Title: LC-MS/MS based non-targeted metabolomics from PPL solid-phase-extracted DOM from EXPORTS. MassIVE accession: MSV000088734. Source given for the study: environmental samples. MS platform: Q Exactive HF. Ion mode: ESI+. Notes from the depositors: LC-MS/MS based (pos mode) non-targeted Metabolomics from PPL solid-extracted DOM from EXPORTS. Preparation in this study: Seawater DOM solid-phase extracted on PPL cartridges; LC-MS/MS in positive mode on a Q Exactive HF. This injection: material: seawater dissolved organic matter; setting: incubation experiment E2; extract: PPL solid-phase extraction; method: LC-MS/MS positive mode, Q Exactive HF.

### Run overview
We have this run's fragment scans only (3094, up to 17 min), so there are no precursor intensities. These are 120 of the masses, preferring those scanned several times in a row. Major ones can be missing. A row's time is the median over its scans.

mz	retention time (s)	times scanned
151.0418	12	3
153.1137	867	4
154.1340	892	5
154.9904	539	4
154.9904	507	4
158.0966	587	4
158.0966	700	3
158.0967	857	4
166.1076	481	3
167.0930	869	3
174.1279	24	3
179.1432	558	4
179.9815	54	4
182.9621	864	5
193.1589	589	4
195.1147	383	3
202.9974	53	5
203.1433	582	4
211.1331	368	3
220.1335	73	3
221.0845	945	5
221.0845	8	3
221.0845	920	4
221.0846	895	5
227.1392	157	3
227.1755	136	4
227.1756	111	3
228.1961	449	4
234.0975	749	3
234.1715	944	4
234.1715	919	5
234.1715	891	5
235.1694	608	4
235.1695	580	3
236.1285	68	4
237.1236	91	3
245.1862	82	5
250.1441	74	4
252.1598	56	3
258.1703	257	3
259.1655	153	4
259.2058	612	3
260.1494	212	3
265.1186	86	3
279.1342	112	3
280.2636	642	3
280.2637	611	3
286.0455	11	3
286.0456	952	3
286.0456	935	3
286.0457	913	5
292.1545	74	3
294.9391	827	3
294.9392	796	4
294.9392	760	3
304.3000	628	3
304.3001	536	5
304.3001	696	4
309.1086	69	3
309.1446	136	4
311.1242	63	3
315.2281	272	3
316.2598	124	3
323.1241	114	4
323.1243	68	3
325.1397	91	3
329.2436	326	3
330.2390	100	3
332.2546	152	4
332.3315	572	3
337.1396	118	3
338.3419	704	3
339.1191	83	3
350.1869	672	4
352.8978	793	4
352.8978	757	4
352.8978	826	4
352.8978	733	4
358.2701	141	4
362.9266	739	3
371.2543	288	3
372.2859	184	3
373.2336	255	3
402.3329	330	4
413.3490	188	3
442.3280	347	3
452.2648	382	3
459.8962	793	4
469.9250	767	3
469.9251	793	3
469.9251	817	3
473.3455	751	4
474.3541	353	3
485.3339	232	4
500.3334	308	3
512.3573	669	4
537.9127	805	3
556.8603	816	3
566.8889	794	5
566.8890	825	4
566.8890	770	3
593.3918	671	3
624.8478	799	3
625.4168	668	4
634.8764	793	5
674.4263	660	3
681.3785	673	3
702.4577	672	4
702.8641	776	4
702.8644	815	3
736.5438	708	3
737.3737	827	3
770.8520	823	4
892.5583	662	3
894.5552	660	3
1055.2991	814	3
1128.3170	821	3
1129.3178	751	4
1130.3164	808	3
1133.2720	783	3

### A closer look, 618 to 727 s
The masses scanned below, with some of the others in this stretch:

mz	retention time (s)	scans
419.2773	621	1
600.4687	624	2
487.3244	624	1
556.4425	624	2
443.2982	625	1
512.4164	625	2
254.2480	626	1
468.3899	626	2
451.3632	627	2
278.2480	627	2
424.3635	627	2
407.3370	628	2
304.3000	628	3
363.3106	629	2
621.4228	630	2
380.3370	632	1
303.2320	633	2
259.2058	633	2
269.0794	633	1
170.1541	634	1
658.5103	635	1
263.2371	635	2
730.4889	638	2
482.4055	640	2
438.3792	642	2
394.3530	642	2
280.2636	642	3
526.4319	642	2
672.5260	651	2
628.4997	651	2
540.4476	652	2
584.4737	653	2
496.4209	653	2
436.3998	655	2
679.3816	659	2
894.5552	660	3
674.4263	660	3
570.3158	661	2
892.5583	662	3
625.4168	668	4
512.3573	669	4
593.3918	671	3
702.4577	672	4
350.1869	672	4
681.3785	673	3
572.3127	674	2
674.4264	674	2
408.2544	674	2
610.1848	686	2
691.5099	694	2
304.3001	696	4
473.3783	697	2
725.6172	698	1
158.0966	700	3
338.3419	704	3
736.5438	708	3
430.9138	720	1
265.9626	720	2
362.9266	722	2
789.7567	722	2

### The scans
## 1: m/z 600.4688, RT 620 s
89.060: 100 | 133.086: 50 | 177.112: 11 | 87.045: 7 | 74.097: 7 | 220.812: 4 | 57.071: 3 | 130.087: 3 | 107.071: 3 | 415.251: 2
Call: [M+NH4]+ of C30H62O10; probably Polidocanol, CCCCCCCCCCCCOCCOCCOCCOCCOCCOCCOCCOCCOCCO or a near isomer.

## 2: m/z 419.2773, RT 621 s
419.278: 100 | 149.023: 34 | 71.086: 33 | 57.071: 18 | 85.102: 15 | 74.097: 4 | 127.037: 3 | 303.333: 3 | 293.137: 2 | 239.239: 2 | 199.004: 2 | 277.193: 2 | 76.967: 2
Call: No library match. Formula: undetermined. By mass alone: 149.023 C8H5O3+, 85.102 C6H13+, 71.086 C5H11+, 57.071 C4H9+.

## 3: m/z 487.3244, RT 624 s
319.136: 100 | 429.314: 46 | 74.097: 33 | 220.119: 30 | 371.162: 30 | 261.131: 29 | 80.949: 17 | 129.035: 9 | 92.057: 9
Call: The ion is C24H48NaO8+. A better scan would help confirm this.

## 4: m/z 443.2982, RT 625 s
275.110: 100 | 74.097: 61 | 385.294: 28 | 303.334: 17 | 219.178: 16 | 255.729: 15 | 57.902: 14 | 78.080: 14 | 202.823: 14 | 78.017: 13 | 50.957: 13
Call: The ion is C22H44NaO7+. A better scan would help confirm this.

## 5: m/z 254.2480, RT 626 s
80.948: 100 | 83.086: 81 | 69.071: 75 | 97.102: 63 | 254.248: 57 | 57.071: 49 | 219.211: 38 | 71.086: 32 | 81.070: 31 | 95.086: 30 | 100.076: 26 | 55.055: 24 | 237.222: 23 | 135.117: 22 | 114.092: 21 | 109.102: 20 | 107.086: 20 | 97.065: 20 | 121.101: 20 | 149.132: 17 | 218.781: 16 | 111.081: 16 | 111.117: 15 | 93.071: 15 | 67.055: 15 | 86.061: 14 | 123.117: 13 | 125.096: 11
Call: Assigned product ions: 83.086 C6H11+, 69.071 C5H9+. The ion is C16H32NO+.

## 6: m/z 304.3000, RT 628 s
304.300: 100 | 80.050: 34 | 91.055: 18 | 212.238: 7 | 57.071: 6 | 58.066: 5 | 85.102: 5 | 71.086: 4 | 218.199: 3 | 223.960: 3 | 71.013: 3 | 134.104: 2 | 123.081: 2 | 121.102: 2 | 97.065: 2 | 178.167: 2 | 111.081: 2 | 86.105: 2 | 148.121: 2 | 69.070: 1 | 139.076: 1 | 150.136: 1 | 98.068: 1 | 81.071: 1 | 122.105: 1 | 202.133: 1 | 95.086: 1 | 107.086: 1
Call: Peaks explained: 212.238 C14H30N+, 91.055 C7H7+, 80.050 C5H6N+. Tentatively Benzododecinium, CCCCCCCCCCCC[N+](C)(C)Cc1ccccc1 or a related isomer (C21H38N, [M]+).

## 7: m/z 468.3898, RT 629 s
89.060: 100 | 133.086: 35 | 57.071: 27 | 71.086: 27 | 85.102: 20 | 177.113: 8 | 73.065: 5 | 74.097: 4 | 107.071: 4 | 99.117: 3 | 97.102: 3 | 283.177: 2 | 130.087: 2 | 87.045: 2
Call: Assigned ions: 71.086 C5H11+, 57.071 C4H9+. Tentatively Hexaethylene glycol monododecyl ether, CCCCCCCCCCCCOCCOCCOCCOCCOCCOCCO or a related isomer (C24H50O7, [M+NH4]+).

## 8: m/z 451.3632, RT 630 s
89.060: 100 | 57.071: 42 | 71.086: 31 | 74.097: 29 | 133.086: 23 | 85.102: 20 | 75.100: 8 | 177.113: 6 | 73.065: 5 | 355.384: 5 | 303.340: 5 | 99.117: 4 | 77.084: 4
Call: Appears at about the same time as scan 7, and the two masses fit one molecule, C24H50O7, as [M+NH4]+ there and [M+H]+ here. Tentatively Hexaethylene glycol monododecyl ether, CCCCCCCCCCCCOCCOCCOCCOCCOCCOCCO or a related isomer (C24H50O7, [M+H]+).

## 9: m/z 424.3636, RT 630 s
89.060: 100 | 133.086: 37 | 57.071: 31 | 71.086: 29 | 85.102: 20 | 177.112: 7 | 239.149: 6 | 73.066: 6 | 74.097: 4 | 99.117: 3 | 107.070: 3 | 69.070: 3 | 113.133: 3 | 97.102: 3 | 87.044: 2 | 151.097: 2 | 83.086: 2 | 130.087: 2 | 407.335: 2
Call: Assigned product ions: 85.102 C6H13+, 73.066 C4H9O+, 71.086 C5H11+, 57.071 C4H9+. Tentatively Laureth-5, CCCCCCCCCCCCOCCOCCOCCOCCOCCO or a related isomer (C22H46O6, [M+NH4]+).

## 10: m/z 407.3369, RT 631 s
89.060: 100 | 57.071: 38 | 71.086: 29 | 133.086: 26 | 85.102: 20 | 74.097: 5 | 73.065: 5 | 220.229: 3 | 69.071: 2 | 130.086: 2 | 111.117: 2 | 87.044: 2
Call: Appears at about the same time as scan 9, and together they fit one molecule, C22H46O6, as [M+NH4]+ there and [M+H]+ here. Peaks explained: 111.117 C8H15+, 85.102 C6H13+, 73.065 C4H9O+, 71.086 C5H11+, 69.071 C5H9+, 57.071 C4H9+. C22H46O6, seen as [M+H]+. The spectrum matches Laureth-5, CCCCCCCCCCCCOCCOCCOCCOCCOCCO (MSI level 2). Branching and double-bond position are not determined by this spectrum.

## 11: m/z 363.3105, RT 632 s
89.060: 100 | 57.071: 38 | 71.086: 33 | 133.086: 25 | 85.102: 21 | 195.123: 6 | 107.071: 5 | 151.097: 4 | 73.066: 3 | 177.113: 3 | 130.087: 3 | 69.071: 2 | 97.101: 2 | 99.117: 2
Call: Level 2: 3,6,9,12-Tetraoxatetracosan-1-ol | C20H42O5 | [M+H]+ | CCCCCCCCCCCCOCCOCCOCCOCCO Chain, branch and double-bond positions are not determined.

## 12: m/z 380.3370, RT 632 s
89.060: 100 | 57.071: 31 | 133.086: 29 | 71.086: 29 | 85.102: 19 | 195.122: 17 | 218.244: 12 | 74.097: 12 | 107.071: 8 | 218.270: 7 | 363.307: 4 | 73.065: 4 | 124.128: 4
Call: Appears at about the same time as scan 11, and together they fit one molecule, C20H42O5, as [M+H]+ there and [M+NH4]+ here. Fragments: 85.102 C6H13+, 71.086 C5H11+, 57.071 C4H9+. [M+NH4]+ of C20H42O5; probably 3,6,9,12-Tetraoxatetracosan-1-ol, CCCCCCCCCCCCOCCOCCOCCOCCO or a near isomer.

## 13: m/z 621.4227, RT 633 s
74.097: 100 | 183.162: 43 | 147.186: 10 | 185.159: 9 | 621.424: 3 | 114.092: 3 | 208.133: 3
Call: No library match. Ranked ion formulas (unconfirmed): C33H57N4O7+ 0.14. By mass alone: 74.097 C4H12N+.

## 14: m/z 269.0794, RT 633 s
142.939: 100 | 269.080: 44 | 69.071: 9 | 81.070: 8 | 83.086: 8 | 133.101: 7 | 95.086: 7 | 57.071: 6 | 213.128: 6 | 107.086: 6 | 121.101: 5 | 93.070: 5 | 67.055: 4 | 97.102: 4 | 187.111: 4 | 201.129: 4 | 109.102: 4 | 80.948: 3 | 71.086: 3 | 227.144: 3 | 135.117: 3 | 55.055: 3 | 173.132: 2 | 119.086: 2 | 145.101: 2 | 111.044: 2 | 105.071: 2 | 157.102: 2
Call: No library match. Formula: undetermined. By mass alone: 133.101 C10H13+, 95.086 C7H11+, 83.086 C6H11+, 81.070 C6H9+, 69.071 C5H9+.

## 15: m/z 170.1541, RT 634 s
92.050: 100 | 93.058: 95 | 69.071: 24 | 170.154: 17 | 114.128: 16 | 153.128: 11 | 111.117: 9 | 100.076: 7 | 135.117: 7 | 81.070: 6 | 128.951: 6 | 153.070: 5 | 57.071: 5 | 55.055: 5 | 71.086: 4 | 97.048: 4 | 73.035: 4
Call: Fragment formulas: 153.128 C10H17O+, 135.117 C10H15+, 114.128 C7H16N+, 111.117 C8H15+, 100.076 C5H10NO+, 69.071 C5H9+. The ion is C10H20NO+.

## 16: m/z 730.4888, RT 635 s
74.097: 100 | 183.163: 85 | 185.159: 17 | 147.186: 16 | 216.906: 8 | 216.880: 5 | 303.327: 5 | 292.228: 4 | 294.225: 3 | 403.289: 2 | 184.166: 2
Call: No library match. Ranked ion formulas (unconfirmed): C42H68NO9+ 0.44. By mass alone: 74.097 C4H12N+.

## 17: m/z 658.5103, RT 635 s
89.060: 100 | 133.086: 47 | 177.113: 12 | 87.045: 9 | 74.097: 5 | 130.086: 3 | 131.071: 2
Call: Assigned product ions: 177.113 C8H17O4+, 133.086 C6H13O3+, 89.060 C4H9O2+, 87.045 C4H7O2+. C33H72NO11+; most likely C33H68O11 as [M+NH4]+. No structure assigned.
Possible structures for C33H68O11 [M+NH4]+ (probability):
C13-Alcohol-10-ethoxylate, CCCCCCCCCCCCCOCCOCCOCCOCCOCCOCCOCCOCCOCCOCCO: 23%
CCCCCCCCCCCC(C)OCCOCCOCCOCCOCCOCCOCCOCCOCCOCCO: 20%
CC(C)CCCCCCCCCCOCCOCCOCCOCCOCCOCCOCCOCCOCCOCCO: 5%
something else: 52%

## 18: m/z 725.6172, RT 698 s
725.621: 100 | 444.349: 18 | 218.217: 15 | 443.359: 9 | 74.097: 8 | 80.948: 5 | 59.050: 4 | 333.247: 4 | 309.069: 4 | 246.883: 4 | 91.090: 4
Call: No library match. Formula: undetermined. By mass alone: 74.097 C4H12N+, 59.050 C3H7O+.

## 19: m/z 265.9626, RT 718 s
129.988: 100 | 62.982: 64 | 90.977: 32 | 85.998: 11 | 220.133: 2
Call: Reads as inorganic or metal-containing ion.

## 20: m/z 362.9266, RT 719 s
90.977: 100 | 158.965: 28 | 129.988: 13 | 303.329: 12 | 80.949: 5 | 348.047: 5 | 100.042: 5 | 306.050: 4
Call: Reads as salt cluster ion.

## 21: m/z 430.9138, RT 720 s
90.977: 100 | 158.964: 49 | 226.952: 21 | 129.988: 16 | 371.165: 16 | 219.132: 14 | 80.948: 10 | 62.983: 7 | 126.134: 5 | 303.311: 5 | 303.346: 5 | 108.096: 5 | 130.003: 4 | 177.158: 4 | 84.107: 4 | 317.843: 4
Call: Reads as salt cluster ion.

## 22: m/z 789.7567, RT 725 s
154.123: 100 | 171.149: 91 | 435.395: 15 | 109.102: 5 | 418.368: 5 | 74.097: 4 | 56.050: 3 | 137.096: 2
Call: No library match. Formula: undetermined. By mass alone: 171.149 C9H19N2O+, 154.123 C9H16NO+, 109.102 C8H13+.

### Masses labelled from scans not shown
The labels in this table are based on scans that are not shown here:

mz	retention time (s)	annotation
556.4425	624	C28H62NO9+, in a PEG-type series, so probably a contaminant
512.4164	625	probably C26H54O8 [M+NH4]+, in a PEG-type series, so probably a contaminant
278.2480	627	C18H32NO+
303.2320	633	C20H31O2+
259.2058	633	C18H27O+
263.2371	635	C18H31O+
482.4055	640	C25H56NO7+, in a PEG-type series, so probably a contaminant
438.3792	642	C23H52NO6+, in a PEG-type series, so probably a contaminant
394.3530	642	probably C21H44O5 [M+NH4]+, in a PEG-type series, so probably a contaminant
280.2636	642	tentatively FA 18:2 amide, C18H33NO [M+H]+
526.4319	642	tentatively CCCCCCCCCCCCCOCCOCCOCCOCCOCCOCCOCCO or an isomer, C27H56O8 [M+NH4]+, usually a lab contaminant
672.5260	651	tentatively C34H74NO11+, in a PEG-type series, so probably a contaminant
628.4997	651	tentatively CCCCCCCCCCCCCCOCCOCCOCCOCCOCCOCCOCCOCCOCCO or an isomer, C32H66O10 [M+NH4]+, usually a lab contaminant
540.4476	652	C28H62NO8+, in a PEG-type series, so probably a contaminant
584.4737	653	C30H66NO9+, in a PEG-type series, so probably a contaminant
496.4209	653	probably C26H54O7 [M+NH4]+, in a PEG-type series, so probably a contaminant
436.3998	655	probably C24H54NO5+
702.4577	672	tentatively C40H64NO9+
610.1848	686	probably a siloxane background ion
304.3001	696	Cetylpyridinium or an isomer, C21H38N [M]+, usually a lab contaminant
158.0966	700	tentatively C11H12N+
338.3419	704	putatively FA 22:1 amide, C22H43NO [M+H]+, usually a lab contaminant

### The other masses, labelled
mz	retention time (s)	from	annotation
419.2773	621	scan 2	unknown
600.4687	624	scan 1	likely Polidocanol or an isomer, C30H62O10 [M+NH4]+, usually a lab contaminant
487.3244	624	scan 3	probably C24H48NaO8+
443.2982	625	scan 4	probably C22H44NaO7+
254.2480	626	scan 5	C16H32NO+
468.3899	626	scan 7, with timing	probably [M+NH4]+ of the molecule that gives 451.3632 (tentatively Hexaethylene glycol monododecyl ether or an isomer), usually a lab contaminant
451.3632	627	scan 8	tentatively Hexaethylene glycol monododecyl ether or an isomer, C24H50O7 [M+H]+, usually a lab contaminant
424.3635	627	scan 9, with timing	probably [M+NH4]+ of the molecule that gives 407.3370 (putatively Laureth-5 or an isomer), usually a lab contaminant
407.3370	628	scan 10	putatively Laureth-5 or an isomer, C22H46O6 [M+H]+, usually a lab contaminant
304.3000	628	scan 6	tentatively Benzododecinium or an isomer, C21H38N [M]+, usually a lab contaminant
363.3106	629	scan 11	putatively 3,6,9,12-Tetraoxatetracosan-1-ol or an isomer, C20H42O5 [M+H]+, usually a lab contaminant
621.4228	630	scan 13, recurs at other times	unknown (perhaps background, or a peak's tail)
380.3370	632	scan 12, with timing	probably [M+NH4]+ of the molecule that gives 363.3106 (putatively 3,6,9,12-Tetraoxatetracosan-1-ol or an isomer), usually a lab contaminant
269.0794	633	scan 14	unknown
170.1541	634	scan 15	probably C10H20NO+
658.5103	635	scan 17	probably C33H68O11 [M+NH4]+
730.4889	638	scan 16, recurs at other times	unknown (perhaps background, or a peak's tail)
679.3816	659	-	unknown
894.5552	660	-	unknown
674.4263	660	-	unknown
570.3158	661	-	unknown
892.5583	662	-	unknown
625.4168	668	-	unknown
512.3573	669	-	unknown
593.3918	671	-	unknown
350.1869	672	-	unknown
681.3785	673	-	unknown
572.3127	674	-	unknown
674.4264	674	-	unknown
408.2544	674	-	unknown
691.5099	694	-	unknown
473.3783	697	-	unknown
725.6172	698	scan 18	unknown
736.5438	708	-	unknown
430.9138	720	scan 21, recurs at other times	probably a salt cluster ion (perhaps background, or a peak's tail)
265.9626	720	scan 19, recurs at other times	probably an inorganic or metal-containing ion (perhaps background, or a peak's tail)
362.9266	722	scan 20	probably a salt cluster ion
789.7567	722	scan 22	unknown

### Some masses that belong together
- At 627 s, 2 masses probably come from one molecule, tentatively Hexaethylene glycol monododecyl ether or an isomer (C24H50O7), usually a lab contaminant: 451.3632 [M+H]+ and 468.3899 [M+NH4]+.
- At 628 s, 2 masses probably come from one molecule, putatively Laureth-5 or an isomer (C22H46O6), usually a lab contaminant: 407.3370 [M+H]+ and 424.3635 [M+NH4]+.
- At 629 s, 2 masses probably come from one molecule, putatively 3,6,9,12-Tetraoxatetracosan-1-ol or an isomer (C20H42O5), usually a lab contaminant: 363.3106 [M+H]+ and 380.3370 [M+NH4]+.